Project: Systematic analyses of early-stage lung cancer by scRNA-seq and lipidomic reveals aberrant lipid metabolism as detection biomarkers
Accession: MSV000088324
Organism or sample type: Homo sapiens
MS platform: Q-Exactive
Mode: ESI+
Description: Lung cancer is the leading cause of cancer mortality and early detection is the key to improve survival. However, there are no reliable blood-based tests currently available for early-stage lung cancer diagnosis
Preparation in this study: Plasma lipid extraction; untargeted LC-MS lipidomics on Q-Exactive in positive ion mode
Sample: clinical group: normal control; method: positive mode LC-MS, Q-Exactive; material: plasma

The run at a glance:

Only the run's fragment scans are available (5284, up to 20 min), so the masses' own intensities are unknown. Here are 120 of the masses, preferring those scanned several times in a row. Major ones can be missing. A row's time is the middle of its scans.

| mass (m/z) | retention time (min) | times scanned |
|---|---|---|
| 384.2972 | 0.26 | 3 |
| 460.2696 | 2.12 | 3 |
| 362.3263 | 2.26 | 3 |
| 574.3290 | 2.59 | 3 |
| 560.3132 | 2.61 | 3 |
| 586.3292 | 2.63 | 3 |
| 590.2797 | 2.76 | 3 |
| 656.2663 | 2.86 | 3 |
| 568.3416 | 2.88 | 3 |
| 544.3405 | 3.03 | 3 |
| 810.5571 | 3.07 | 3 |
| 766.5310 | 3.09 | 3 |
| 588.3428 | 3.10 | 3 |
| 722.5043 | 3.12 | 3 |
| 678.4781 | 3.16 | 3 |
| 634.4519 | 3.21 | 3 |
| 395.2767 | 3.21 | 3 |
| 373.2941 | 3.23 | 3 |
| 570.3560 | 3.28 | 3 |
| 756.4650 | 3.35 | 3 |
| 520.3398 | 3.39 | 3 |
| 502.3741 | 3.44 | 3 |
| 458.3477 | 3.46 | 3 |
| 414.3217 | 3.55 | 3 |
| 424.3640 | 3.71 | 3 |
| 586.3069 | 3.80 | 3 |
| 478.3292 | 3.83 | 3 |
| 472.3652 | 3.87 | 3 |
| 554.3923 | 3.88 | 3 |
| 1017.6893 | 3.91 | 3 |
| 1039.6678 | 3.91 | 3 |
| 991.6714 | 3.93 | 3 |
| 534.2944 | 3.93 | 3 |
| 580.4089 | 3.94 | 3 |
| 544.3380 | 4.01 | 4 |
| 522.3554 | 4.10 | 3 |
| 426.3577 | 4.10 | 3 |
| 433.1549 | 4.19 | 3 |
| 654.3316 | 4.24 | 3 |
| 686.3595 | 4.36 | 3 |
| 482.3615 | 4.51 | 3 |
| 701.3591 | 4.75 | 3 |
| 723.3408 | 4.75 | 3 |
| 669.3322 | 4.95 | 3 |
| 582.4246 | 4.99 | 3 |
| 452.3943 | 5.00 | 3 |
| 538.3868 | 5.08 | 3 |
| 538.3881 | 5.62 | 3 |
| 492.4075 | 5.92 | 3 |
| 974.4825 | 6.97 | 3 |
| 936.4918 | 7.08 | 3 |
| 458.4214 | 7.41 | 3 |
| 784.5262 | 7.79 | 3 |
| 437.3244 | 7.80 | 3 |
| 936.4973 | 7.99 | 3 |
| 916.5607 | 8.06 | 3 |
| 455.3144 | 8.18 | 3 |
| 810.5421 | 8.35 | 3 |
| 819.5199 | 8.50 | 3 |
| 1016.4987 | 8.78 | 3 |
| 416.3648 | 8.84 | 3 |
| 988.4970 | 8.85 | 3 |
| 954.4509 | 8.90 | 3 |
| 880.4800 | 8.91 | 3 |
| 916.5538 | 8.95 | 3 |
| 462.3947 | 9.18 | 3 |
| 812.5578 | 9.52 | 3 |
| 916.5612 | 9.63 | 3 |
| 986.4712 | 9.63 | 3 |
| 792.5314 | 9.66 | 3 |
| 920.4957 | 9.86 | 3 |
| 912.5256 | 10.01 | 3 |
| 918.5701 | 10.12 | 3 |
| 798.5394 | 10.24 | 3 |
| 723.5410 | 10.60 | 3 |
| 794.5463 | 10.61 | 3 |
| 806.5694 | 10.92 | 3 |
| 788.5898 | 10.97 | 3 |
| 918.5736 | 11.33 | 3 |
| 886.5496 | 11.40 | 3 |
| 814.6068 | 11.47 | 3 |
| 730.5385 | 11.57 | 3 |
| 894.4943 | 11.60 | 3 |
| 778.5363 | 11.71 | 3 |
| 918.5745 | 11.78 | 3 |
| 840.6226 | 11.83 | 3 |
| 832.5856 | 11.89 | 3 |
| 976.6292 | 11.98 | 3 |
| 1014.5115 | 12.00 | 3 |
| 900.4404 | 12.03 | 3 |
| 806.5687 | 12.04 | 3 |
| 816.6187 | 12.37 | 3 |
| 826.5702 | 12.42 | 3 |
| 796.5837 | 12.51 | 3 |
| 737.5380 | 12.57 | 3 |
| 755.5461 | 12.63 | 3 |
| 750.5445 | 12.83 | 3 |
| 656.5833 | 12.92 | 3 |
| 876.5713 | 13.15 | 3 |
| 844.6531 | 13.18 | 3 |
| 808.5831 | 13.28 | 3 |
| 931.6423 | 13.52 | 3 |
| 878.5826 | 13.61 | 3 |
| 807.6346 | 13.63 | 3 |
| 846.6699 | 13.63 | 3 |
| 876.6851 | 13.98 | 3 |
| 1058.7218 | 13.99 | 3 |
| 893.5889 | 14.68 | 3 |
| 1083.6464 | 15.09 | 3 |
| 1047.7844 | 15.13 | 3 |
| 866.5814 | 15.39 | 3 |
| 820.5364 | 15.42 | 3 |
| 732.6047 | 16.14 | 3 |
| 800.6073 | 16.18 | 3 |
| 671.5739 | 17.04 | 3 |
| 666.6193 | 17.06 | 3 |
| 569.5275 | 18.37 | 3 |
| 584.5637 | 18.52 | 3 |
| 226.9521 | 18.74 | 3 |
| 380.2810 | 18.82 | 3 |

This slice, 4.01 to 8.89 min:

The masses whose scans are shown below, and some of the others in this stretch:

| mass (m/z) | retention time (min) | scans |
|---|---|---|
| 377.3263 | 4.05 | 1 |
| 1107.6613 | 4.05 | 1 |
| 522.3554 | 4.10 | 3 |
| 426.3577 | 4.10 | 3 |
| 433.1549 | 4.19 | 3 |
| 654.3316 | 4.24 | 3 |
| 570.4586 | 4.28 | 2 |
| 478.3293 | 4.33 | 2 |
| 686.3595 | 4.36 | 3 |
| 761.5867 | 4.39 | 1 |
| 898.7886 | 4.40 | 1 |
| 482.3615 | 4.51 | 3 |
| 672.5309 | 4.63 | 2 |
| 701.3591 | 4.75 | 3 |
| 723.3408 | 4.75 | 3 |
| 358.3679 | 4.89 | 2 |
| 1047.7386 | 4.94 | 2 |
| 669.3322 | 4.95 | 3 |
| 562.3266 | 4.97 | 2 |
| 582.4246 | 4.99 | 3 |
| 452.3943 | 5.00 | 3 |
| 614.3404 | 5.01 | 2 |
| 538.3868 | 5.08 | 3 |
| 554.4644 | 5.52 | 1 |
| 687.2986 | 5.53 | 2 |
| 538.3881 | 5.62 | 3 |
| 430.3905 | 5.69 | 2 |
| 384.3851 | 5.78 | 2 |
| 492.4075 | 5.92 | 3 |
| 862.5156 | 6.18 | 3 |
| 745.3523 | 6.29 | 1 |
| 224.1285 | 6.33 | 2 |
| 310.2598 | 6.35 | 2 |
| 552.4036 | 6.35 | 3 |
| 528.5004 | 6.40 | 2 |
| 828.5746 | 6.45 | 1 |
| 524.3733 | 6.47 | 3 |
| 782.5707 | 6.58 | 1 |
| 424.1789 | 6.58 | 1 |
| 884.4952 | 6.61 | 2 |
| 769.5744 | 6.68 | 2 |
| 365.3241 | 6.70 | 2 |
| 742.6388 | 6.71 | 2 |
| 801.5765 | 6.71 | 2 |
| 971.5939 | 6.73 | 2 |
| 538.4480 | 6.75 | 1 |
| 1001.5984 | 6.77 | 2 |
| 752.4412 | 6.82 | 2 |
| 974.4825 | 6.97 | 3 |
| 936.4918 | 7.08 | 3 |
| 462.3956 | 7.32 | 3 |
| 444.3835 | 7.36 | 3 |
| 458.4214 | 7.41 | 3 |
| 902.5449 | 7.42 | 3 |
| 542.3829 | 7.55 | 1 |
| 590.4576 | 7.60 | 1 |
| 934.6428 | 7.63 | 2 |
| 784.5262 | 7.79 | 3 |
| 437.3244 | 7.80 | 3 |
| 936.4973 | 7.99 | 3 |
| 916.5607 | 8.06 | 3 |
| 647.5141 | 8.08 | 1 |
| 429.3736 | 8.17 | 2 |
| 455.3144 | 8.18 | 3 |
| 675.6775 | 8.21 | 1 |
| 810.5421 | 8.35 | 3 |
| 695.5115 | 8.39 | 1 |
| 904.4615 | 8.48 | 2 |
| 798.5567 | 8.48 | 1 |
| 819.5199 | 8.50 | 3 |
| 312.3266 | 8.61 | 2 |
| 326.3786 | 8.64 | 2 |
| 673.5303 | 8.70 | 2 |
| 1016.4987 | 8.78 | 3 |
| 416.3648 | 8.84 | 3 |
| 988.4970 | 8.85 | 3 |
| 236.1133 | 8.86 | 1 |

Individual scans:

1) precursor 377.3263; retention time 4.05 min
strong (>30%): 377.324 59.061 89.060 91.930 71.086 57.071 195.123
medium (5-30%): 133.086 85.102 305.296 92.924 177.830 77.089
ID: Fragments with one fitting formula: 89.060 C4H9O2+, 85.102 C6H13+, 71.086 C5H11+, 59.061 C2H7N2+, 57.071 C4H9+.

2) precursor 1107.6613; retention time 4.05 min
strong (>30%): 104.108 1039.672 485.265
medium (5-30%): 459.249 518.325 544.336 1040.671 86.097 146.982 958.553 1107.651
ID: Fragments with one fitting formula: 104.108 C5H14NO+, 86.097 C5H12N+.

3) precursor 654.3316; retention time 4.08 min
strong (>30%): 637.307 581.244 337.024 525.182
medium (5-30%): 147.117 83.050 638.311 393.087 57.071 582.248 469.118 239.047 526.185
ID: Neutral losses: NH3 to 637.307. Tentatively CC(C)(C)c1ccc(OP2(=O)OCC3(CO2)COP(=O)(Oc2ccc(C(C)(C)C)cc2C(C)(C)C)OC3)c(C(C)(C)C)c1 (C33H50O8P2, [M+NH4]+).
Candidates for C33H50O8P2 [M+NH4]+, with the chance of each: CC(C)(C)c1ccc(OP2(=O)OCC3(CO2)COP(=O)(Oc2ccc(C(C)(C)C)cc2C(C)(C)C)OC3)c(C(C)(C)C)c1 (0.64) | something else (0.36)

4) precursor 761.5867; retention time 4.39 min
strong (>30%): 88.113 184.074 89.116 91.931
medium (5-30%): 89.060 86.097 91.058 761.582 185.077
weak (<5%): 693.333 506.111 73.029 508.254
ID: Probably PC 34:1, C42H82NO8P, as [M+H]+. The selected precursor is its M+1 isotope peak.

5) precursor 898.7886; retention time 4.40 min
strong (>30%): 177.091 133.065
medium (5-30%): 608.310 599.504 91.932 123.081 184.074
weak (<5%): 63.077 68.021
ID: Ion C57H104NO6+, likely [M+NH4]+ of C57H100O6; structure open.

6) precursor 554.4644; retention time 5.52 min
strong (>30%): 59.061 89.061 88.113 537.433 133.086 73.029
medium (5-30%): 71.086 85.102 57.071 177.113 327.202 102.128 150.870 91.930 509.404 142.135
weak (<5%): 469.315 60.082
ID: Ion formula probably C29H64NO8+. This scan alone may not settle the call.

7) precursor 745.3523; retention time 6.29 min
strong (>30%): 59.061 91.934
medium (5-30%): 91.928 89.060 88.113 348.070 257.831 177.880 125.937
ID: Fragments with one fitting formula: 89.060 C4H9O2+, 88.113 C5H14N+, 59.061 C2H7N2+.

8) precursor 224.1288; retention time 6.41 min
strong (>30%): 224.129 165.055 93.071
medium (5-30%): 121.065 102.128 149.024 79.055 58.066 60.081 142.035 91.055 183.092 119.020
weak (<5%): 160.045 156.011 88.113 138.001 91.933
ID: Assigned ions: 165.055 C9H9O3+, 121.065 C8H9O+, 93.071 C7H9+, 79.055 C6H7+, 60.081 C3H10N+, 58.066 C3H8N+. Composition C12H18NO3+; not identified further.

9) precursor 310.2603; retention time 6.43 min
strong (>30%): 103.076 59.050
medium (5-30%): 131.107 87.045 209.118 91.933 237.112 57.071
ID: Ion C15H36NO5+, likely [M+NH4]+ of C15H32O5; structure open.
Candidates for C15H32O5 [M+NH4]+, with the chance of each: CCCCOCCOCCOCOCCOCCCC (in silico) (0.19) | something else (0.81)

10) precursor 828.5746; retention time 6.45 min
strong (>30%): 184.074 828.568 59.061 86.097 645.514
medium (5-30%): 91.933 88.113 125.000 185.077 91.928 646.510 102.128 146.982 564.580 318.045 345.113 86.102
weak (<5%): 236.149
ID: Composition C43H84NNaO10P+; not identified further. Class: Glycerophospholipids. Another ion of the same compound would help confirm this.

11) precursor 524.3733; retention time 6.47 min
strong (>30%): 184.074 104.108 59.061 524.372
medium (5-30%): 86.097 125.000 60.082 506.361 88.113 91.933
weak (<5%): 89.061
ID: Lipid: LPC 18:0 (C26H54NO7P, [M+H]+).

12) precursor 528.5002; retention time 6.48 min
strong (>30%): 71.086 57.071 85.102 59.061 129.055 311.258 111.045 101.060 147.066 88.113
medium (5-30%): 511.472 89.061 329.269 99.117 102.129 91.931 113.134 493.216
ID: Composition C32H66NO4+; not identified further.

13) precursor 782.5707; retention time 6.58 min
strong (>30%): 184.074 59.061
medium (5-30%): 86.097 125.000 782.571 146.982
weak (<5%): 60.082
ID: Assigned ions: 125.000 C2H6O4P+, 86.097 C5H12N+. Ion formula probably C44H81NO8P+.

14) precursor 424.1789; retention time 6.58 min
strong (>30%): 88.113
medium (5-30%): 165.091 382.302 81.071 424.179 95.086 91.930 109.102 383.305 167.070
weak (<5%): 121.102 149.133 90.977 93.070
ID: Fragments with one fitting formula: 109.102 C8H13+, 95.086 C7H11+, 88.113 C5H14N+, 81.071 C6H9+. Formula candidates: C17H30NO11+ 0.09.

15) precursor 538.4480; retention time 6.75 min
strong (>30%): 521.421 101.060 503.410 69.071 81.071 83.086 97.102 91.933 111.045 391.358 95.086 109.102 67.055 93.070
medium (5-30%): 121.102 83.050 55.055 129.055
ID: Ion formula probably C32H60NO5+.

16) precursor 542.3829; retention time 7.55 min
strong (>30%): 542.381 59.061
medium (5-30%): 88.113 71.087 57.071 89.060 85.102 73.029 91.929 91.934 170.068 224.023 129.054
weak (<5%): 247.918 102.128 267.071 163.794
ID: Ion formula probably C26H57NO8P+. Another ion of the same compound would help confirm this.

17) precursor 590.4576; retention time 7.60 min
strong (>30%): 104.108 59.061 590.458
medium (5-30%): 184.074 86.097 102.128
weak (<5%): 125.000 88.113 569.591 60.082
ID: Composition C32H65NO6P+; not identified further. Class: Glycerophospholipids.

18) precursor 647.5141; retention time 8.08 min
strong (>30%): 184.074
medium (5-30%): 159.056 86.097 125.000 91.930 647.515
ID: Assigned product ions: 159.056 C9H7N2O+, 86.097 C5H12N+. Fragments are those of a sphingomyelin. Mass fits SM 30:1;O2, C35H71N2O6P, as [M+H]+.

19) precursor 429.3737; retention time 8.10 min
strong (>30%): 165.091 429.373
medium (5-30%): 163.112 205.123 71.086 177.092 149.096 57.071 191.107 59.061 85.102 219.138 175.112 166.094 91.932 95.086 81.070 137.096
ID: Composition C29H49O2+; not identified further.
Candidates, with the chance of each: Cc1c(C)c2c(c(C)c1O)C=CC(C)(CCCC(C)CCCC(C)CCCC(C)C)O2 as [M+H]+ (0.12) | Tocopherylquinone, CC1=C(C)C(=O)C(CCC(C)(O)CCCC(C)CCCC(C)CCCC(C)C)=C(C)C1=O as [M+H-H2O]+ (0.09) | Cc1c(C)c2c(c(C)c1O)CCC(C)(CCCC(C)CCCC(C)CCCC(C)(C)O)O2 as [M+H-H2O]+ (0.04) | 13-hydroxy-alpha-tocopherol, Cc1c(C)c2c(c(C)c1O)CCC(C)(CCCC(C)CCCC(C)CCCC(C)CO)O2 as [M+H-H2O]+ (0.03) | something else (0.72)

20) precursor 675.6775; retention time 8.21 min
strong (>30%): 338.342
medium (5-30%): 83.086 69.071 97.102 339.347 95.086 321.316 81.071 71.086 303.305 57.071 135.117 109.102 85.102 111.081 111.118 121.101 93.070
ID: Composition C44H87N2O2+; not identified further.

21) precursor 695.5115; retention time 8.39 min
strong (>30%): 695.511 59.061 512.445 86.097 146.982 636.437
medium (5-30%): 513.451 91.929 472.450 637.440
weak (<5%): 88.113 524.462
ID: Ion C37H73N2NaO6P+, likely [M+Na]+ of C37H73N2O6P; structure open. Class: Sphingolipids.

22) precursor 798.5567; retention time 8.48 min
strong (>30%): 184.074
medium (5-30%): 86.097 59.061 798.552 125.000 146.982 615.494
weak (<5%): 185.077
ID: [M+H]+ of PC 36:4;O, C44H80NO9P.

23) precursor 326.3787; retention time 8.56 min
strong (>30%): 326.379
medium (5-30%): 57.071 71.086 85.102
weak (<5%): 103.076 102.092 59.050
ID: Fragment formulas: 85.102 C6H13+, 71.086 C5H11+, 57.071 C4H9+. Composition C22H48N+; not identified further.

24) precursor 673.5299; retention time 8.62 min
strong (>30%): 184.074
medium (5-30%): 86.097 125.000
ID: Level 3: SM 32:2;O2 | C37H73N2O6P | [M+H]+.

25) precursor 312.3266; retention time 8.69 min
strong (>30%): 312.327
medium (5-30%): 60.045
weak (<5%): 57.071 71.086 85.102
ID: Assigned product ions: 85.102 C6H13+, 71.086 C5H11+, 60.045 C2H6NO+, 57.071 C4H9+. Ion C20H42NO+, likely [M+H]+ of C20H41NO; structure open.
Candidates for C20H41NO [M+H]+, with the chance of each: N-octadecylacetamide, CCCCCCCCCCCCCCCCCCNC(C)=O (0.56) | something else (0.44)

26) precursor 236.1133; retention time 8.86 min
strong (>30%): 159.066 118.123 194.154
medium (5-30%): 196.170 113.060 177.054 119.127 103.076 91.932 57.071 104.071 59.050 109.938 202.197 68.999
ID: Assigned product ions: 159.066 C7H11O4+, 113.060 C6H9O2+, 103.076 C5H11O2+, 59.050 C3H7O+, 57.071 C4H9+. Ion formula probably C9H18NO6+.

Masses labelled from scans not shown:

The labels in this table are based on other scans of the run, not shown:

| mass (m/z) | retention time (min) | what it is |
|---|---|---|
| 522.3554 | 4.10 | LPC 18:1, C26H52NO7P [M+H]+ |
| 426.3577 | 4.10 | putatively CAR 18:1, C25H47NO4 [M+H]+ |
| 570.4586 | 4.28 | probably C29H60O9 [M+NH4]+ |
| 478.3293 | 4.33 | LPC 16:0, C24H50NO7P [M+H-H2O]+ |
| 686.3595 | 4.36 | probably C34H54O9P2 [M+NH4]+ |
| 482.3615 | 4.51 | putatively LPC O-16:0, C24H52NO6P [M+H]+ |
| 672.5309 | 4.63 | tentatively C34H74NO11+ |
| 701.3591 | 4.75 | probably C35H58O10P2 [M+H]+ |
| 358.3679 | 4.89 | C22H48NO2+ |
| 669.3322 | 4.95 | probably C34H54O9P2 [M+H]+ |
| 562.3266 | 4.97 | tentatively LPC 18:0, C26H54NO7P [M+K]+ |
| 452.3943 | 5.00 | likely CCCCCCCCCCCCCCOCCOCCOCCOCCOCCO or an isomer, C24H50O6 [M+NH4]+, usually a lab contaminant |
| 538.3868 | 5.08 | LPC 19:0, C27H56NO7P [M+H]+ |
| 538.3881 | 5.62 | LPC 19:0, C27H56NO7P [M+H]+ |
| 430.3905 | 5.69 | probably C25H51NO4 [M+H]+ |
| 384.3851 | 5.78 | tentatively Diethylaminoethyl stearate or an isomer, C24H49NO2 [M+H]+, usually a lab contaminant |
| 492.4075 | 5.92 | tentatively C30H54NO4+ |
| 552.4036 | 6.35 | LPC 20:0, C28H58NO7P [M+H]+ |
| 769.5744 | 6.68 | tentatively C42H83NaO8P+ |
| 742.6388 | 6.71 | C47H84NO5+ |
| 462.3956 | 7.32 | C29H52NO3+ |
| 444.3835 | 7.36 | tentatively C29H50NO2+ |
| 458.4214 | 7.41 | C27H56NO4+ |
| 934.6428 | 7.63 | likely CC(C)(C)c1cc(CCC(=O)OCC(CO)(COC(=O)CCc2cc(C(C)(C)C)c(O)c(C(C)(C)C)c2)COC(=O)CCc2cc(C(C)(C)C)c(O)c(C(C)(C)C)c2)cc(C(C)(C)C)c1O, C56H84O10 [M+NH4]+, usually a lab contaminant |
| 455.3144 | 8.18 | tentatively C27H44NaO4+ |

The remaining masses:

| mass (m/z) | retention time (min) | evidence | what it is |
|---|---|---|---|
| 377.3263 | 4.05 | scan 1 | no label |
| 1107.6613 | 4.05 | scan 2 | no label |
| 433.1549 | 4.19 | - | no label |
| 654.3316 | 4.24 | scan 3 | tentatively CC(C)(C)c1ccc(OP2(=O)OCC3(CO2)COP(=O)(Oc2ccc(C(C)(C)C)cc2C(C)(C)C)OC3)c(C(C)(C)C)c1, C33H50O8P2 [M+NH4]+, usually a lab contaminant |
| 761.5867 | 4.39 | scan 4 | perhaps an isotope peak of C42H83NO8P+ |
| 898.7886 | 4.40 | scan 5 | probably C57H100O6 [M+NH4]+ |
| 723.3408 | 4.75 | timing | probably [M+Na]+ of the molecule that gives 701.3591 (C35H58O10P2) |
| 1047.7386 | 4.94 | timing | probably [2M+H]+ of the molecule that gives 562.3266 (tentatively LPC 18:0) |
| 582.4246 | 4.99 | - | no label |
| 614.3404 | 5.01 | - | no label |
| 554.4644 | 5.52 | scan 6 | tentatively C29H64NO8+ |
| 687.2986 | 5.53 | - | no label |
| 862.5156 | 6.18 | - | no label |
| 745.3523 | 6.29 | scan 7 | no label |
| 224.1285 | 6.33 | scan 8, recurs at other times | C12H18NO3+ (perhaps background, or a peak's tail) |
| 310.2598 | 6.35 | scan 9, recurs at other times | probably C15H32O5 [M+NH4]+ (perhaps background, or a peak's tail) |
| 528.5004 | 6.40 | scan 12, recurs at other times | C32H66NO4+ (perhaps background, or a peak's tail) |
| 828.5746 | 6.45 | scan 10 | probably C43H84NNaO10P+ |
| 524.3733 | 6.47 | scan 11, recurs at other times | LPC 18:0, C26H54NO7P [M+H]+ (perhaps background, or a peak's tail) |
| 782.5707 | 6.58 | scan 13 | tentatively C44H81NO8P+ |
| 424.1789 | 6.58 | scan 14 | no label |
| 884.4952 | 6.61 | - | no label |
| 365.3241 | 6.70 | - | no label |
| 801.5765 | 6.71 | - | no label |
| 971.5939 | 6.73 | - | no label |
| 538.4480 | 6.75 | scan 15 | tentatively C32H60NO5+ |
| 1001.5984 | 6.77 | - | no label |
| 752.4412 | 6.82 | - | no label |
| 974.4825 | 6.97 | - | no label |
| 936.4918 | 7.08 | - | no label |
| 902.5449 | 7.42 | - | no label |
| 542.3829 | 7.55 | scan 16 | tentatively C26H57NO8P+ |
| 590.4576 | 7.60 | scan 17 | C32H65NO6P+ |
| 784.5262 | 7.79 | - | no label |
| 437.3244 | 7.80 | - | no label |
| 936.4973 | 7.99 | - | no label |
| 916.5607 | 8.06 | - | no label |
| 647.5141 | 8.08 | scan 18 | SM 30:1;O2, C35H71N2O6P [M+H]+ |
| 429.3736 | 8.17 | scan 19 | C29H49O2+ |
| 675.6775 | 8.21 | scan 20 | C44H87N2O2+ |
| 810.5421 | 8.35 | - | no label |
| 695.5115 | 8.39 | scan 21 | probably C37H73N2O6P [M+Na]+ |
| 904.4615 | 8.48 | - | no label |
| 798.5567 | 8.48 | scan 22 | PC 36:4;O, C44H80NO9P [M+H]+ |
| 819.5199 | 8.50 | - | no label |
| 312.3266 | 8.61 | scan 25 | probably C20H41NO [M+H]+ |
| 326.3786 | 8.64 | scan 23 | C22H48N+ |
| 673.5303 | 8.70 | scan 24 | SM 32:2;O2, C37H73N2O6P [M+H]+ |
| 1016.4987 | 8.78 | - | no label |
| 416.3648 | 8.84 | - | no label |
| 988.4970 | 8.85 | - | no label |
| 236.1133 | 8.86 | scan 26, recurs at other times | tentatively C9H18NO6+ (perhaps background, or a peak's tail) |

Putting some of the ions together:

- At 4.75 min, 2 masses probably come from one molecule, C35H58O10P2: 701.3591 [M+H]+ and 723.3408 [M+Na]+.
- At 4.97 min, 2 masses probably come from one molecule, tentatively LPC 18:0 (C26H54NO7P): 562.3266 [M+K]+ and 1047.7386 [2M+H]+.